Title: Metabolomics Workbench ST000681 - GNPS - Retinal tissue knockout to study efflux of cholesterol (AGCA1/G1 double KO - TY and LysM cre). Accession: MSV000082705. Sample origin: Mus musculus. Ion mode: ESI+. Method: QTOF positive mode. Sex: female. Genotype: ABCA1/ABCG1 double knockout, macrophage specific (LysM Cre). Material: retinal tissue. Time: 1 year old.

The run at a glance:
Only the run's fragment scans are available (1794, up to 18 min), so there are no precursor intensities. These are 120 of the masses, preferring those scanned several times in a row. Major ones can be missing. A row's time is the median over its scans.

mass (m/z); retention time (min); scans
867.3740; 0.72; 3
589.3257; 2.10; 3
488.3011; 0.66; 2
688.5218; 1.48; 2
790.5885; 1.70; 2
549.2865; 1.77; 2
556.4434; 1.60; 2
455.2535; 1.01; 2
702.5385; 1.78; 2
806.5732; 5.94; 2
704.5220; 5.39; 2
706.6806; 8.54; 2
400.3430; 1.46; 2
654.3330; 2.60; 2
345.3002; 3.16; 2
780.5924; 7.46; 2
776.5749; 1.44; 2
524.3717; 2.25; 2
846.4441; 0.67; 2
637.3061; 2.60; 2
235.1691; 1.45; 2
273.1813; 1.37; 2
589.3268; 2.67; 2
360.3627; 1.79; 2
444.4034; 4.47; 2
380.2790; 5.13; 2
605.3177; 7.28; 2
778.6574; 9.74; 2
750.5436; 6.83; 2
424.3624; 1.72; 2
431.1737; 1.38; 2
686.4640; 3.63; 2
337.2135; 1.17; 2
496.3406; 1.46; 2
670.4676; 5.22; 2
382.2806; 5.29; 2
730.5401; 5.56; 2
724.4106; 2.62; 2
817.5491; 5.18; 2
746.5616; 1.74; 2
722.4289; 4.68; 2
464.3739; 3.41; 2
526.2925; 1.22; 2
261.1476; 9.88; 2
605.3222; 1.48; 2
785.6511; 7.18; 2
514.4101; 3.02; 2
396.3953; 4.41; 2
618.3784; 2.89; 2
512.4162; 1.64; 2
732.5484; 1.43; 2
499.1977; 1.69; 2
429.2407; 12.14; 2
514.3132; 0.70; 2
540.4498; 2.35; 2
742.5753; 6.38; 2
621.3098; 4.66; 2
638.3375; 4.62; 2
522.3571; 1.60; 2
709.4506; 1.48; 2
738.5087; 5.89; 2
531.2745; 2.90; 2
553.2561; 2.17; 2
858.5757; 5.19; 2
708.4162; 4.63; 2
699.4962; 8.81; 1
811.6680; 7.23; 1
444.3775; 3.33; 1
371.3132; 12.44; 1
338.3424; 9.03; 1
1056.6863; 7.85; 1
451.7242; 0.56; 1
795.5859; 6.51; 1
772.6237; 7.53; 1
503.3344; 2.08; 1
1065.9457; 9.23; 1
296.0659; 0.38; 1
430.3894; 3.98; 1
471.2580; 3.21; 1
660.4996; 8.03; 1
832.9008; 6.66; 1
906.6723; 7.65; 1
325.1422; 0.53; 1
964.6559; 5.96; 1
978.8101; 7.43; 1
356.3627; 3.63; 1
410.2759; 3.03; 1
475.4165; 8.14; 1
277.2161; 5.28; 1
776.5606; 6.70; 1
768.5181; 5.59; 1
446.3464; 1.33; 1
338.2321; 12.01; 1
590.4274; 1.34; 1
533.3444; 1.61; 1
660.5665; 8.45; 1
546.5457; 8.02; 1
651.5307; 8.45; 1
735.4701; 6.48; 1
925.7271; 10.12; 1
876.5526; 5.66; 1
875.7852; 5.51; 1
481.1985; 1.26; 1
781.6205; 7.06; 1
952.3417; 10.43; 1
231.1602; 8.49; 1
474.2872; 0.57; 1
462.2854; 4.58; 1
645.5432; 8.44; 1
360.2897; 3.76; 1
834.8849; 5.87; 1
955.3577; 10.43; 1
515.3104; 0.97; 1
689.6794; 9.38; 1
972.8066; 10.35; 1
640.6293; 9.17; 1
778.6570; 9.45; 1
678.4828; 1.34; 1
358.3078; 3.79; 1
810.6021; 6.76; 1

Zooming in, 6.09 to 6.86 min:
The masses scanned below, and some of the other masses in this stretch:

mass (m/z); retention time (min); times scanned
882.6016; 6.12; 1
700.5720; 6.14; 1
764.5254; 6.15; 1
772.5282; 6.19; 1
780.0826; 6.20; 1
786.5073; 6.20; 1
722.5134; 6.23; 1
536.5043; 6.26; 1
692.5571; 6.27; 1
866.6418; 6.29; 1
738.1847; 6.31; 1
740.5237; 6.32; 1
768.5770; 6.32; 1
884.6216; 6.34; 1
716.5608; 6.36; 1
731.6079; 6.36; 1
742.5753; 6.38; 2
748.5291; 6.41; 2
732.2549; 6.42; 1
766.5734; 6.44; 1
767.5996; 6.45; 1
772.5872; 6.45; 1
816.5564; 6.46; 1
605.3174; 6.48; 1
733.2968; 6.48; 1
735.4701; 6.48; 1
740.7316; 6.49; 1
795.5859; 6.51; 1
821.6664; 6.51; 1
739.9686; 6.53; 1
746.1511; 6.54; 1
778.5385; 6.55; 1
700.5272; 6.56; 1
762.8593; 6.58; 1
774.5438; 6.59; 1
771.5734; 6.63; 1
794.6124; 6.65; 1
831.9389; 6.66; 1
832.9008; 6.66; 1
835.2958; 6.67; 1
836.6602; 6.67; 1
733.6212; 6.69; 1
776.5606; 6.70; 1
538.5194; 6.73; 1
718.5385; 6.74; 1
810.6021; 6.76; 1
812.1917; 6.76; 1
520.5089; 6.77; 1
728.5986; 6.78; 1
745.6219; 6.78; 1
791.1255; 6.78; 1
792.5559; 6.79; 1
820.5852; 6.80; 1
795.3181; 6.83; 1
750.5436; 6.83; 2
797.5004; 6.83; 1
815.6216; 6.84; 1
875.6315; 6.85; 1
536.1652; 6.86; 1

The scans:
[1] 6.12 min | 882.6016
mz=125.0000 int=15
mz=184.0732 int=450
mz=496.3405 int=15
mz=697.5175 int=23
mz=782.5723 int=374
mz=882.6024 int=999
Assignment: Fragments are those of a phosphatidylcholine. Mass fits PC 44:10, C52H84NO8P, as [M+H]+.

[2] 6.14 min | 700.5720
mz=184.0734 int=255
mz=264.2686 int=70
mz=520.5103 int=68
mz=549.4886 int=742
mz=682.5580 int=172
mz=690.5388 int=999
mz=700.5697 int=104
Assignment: Neutral losses: H2O to 682.5580. Ion formula C40H78NO8+; adduct and structure open. Likely class: Sphingolipids. A better scan would help confirm this.

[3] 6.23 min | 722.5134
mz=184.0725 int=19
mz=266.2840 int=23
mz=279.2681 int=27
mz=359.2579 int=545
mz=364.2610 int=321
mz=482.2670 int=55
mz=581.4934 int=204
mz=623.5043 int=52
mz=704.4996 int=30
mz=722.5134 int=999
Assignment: Assigned product ions: 581.4934 C39H65O3+, 364.2610 C18H39NO4P+, 359.2579 C23H35O3+. Ion formula C41H73NO7P+; adduct and structure open. Likely class: Glycerophospholipids.

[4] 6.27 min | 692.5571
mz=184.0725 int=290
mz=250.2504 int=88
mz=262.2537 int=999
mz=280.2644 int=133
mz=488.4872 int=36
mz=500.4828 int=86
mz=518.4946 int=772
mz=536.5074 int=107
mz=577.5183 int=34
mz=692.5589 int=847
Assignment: Reads as inorganic or metal-containing ion. A better scan would help confirm this.

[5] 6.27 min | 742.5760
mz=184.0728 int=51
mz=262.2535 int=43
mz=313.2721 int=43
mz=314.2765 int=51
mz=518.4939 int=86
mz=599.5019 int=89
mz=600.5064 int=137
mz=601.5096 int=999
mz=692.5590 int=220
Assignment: C42H81NO7P+; most likely C42H80NO7P as [M+H]+. No structure assigned. A better scan would help confirm this.

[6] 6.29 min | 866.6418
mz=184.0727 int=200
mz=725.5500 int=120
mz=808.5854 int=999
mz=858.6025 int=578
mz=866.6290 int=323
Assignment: Best ion formula, uncertain: C42H92NO16+. This ion alone may not settle the call. Some main peaks are unassigned, so the spectrum may be mixed.

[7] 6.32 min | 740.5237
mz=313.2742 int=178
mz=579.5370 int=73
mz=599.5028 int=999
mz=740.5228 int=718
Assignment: Fragment formulas: 599.5028 C39H67O4+, 313.2742 C19H37O3+. Lipid: PE 36:4 (C41H74NO8P, [M+H]+). Sum composition; the individual chains are not resolved.

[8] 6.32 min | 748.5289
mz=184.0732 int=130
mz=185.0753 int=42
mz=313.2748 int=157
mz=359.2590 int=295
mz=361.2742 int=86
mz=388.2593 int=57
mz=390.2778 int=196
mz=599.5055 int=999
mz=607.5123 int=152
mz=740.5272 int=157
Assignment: Peaks explained: 361.2742 C23H37O3+, 359.2590 C23H35O3+, 313.2748 C19H37O3+, 184.0732 C5H15NO4P+. Ion formula C43H75NO7P+; adduct and structure open. Likely class: Glycerophospholipids.

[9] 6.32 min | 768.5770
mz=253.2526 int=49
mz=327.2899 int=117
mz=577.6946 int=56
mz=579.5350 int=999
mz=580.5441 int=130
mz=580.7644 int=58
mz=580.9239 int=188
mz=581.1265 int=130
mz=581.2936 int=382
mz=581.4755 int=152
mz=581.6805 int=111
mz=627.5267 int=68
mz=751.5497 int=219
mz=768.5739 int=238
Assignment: Assigned product ions: 751.5497 C40H80O10P+, 579.5350 C37H71O4+. Level 3: PG 34:0 | C40H79O10P | [M+NH4]+.

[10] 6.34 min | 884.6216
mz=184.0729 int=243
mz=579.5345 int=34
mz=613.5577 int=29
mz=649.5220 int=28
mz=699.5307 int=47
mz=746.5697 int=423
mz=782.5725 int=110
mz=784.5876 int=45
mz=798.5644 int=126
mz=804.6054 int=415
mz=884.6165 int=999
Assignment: Assigned ions: 804.6054 C51H83NO4P+, 184.0729 C5H15NO4P+. Fragments are those of a phosphatidylcholine. Mass fits PC 44:9, C52H86NO8P, as [M+H]+. Sum composition; the individual chains are not resolved.

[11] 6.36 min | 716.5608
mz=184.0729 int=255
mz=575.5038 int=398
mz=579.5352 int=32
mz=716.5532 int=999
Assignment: Fragments: 579.5352 C37H71O4+, 575.5038 C37H67O4+, 184.0729 C5H15NO4P+. [M+H]+ of PC O-32:2, C40H78NO7P (rule-based lipid annotation).

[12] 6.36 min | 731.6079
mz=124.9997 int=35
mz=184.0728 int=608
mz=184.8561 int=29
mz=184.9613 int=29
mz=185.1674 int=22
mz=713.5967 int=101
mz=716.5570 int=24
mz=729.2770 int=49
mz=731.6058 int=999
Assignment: Assigned product ions: 713.5967 C41H82N2O5P+, 184.0728 C5H15NO4P+. Level 3: SM 36:1;O2 | C41H83N2O6P | [M+H]+.

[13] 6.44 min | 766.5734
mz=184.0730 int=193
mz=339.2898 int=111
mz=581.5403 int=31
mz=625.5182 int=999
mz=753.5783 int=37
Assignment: Ion formula C44H81NO7P+; adduct and structure open. Likely class: Glycerophospholipids.

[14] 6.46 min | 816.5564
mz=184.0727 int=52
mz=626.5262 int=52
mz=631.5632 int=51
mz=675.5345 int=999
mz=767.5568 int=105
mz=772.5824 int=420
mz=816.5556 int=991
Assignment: Assigned product ions: 631.5632 C41H75O4+, 184.0727 C5H15NO4P+. Ion formula C47H79NO8P+; adduct and structure open. Likely class: Glycerophospholipids.

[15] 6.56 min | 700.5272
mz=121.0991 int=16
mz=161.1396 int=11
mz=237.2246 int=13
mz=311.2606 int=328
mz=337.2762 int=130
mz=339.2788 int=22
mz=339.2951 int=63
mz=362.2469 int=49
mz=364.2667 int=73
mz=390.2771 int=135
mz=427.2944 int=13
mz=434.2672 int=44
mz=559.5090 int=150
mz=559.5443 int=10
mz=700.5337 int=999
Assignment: Fragments: 559.5090 C37H67O3+, 390.2771 C20H41NO4P+. C39H74NO7P, [M+H]+: PE O-34:3 or an isomer (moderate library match). Compound class: ether phosphatidylethanolamine.

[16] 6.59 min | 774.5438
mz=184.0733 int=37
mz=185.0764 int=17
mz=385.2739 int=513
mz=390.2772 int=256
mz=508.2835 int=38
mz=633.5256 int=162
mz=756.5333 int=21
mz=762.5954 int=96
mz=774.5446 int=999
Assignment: Fragment formulas: 633.5256 C43H69O3+, 508.2835 C27H43NO6P+, 385.2739 C25H37O3+. Ion formula C45H77NO7P+; adduct and structure open. Likely class: Glycerophospholipids.

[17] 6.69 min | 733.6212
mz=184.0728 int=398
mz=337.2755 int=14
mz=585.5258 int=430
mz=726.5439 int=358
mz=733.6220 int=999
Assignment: sphingomyelin; SM 36:0;O2; C41H85N2O6P; [M+H]+. Only the total of carbons and double bonds is known.

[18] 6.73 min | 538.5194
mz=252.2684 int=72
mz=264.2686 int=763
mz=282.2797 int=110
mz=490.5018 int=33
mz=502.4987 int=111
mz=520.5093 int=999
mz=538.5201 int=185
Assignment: Peaks explained: 520.5093 C34H66NO2+, 502.4987 C34H64NO+, 282.2797 C18H36NO+, 264.2686 C18H34N+. ceramide; Cer 18:1;O2/16:0; C34H67NO3; [M+H]+.

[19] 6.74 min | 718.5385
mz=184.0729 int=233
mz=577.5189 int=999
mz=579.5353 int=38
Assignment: Fragments: 577.5189 C37H69O4+, 184.0729 C5H15NO4P+. Ion formula C39H77NO8P+; adduct and structure open. Likely class: Glycerophospholipids.

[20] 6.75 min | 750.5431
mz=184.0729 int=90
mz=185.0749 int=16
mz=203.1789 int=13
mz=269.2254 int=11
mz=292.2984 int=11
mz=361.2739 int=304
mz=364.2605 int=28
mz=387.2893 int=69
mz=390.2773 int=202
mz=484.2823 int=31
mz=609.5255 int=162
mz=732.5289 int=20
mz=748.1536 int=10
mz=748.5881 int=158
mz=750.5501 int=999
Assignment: Fragments: 609.5255 C41H69O3+, 484.2823 C25H43NO6P+, 387.2893 C25H39O3+, 364.2605 C18H39NO4P+, 361.2739 C23H37O3+, 184.0729 C5H15NO4P+. Formula only (level 4): ion C43H77NO7P+; adduct uncertain.

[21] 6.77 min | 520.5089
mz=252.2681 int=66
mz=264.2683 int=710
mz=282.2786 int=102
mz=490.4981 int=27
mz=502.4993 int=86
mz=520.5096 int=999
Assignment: Comes out with scan 18, and the two masses fit one molecule, C34H67NO3, as [M+H]+ there and [M+H-H2O]+ here. That would make the ion C34H66NO2+.

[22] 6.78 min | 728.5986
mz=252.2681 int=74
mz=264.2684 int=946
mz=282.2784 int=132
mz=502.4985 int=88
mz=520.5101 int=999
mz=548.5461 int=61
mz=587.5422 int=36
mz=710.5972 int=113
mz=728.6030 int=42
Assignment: Best ion formula, uncertain: C42H83NO6P+. This ion alone may not settle the call.

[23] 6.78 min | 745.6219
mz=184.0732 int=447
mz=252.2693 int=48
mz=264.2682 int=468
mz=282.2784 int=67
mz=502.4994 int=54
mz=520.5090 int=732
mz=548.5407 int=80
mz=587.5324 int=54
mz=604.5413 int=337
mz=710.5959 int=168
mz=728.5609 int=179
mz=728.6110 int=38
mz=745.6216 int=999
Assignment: Peaks explained: 604.5413 C35H75NO4P+, 548.5407 C36H70NO2+, 520.5090 C34H66NO2+, 282.2784 C18H36NO+, 264.2682 C18H34N+, 184.0732 C5H15NO4P+. SM 37:1;O2, C42H85N2O6P, [M+H]+; sphingomyelin by its class-specific fragments. Sum composition; the individual chains are not resolved.

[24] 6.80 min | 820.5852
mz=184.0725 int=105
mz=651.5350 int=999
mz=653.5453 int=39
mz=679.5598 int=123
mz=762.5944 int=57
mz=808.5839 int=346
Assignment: Fragments: 651.5350 C43H71O4+, 184.0725 C5H15NO4P+. Ion formula C47H83NO8P+; adduct and structure open. Likely class: Glycerophospholipids.

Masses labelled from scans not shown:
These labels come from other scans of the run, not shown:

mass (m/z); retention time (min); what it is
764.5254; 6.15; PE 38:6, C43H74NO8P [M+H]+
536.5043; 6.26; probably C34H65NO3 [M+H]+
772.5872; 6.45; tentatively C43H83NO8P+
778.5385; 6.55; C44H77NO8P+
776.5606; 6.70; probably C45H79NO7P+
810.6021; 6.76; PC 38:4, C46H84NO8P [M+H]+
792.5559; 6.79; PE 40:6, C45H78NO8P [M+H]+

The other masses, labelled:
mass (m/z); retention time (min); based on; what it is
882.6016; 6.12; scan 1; PC 44:10, C52H84NO8P [M+H]+
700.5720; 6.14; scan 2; probably C40H78NO8+
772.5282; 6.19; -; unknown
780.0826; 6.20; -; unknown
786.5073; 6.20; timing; probably [M+Na]+ of the molecule that gives 764.5254 (PE 38:6)
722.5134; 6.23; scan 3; C41H73NO7P+
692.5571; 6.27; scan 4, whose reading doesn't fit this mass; unknown
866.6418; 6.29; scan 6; tentatively C42H92NO16+ (the spectrum may be mixed)
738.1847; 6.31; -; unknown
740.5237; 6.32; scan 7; PE 36:4, C41H74NO8P [M+H]+
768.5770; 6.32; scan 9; PG 34:0 or its isomer BMP, C40H79O10P [M+NH4]+
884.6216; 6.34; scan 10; PC 44:9, C52H86NO8P [M+H]+
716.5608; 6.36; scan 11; PC O-32:2, C40H78NO7P [M+H]+
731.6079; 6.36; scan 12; SM 36:1;O2, C41H83N2O6P [M+H]+
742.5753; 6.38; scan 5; probably C42H80NO7P [M+H]+
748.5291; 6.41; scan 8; C43H75NO7P+
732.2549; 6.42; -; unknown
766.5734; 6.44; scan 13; C44H81NO7P+
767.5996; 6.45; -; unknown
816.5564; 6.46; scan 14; C47H79NO8P+
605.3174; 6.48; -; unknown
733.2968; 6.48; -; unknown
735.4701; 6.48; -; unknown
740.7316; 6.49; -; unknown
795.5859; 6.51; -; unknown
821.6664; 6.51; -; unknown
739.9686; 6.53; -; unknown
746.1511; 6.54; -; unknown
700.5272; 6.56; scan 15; tentatively PE O-34:3 or an isomer, C39H74NO7P [M+H]+
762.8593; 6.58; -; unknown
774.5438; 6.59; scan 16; C45H77NO7P+
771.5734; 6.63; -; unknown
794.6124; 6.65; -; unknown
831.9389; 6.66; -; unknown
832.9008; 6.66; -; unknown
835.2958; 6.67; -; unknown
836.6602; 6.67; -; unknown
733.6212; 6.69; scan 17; SM 36:0;O2, C41H85N2O6P [M+H]+
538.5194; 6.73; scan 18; Cer 18:1;O2/16:0, C34H67NO3 [M+H]+
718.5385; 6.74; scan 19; C39H77NO8P+
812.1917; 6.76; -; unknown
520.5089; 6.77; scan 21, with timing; probably [M+H-H2O]+ of the molecule that gives 538.5194 (Cer 18:1;O2/16:0)
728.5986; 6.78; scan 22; tentatively C42H83NO6P+
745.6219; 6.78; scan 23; SM 37:1;O2, C42H85N2O6P [M+H]+
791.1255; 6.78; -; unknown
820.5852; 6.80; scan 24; C47H83NO8P+
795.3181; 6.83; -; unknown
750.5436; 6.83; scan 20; C43H77NO7P+
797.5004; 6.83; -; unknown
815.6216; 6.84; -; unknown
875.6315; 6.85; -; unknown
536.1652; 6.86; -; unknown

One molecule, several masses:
- At 6.15 min, 2 masses probably come from one molecule, PE 38:6 (C43H74NO8P): 764.5254 [M+H]+ and 786.5073 [M+Na]+.
- At 6.73 min, 2 masses probably come from one molecule, Cer 18:1;O2/16:0 (C34H67NO3): 538.5194 [M+H]+ and 520.5089 [M+H-H2O]+.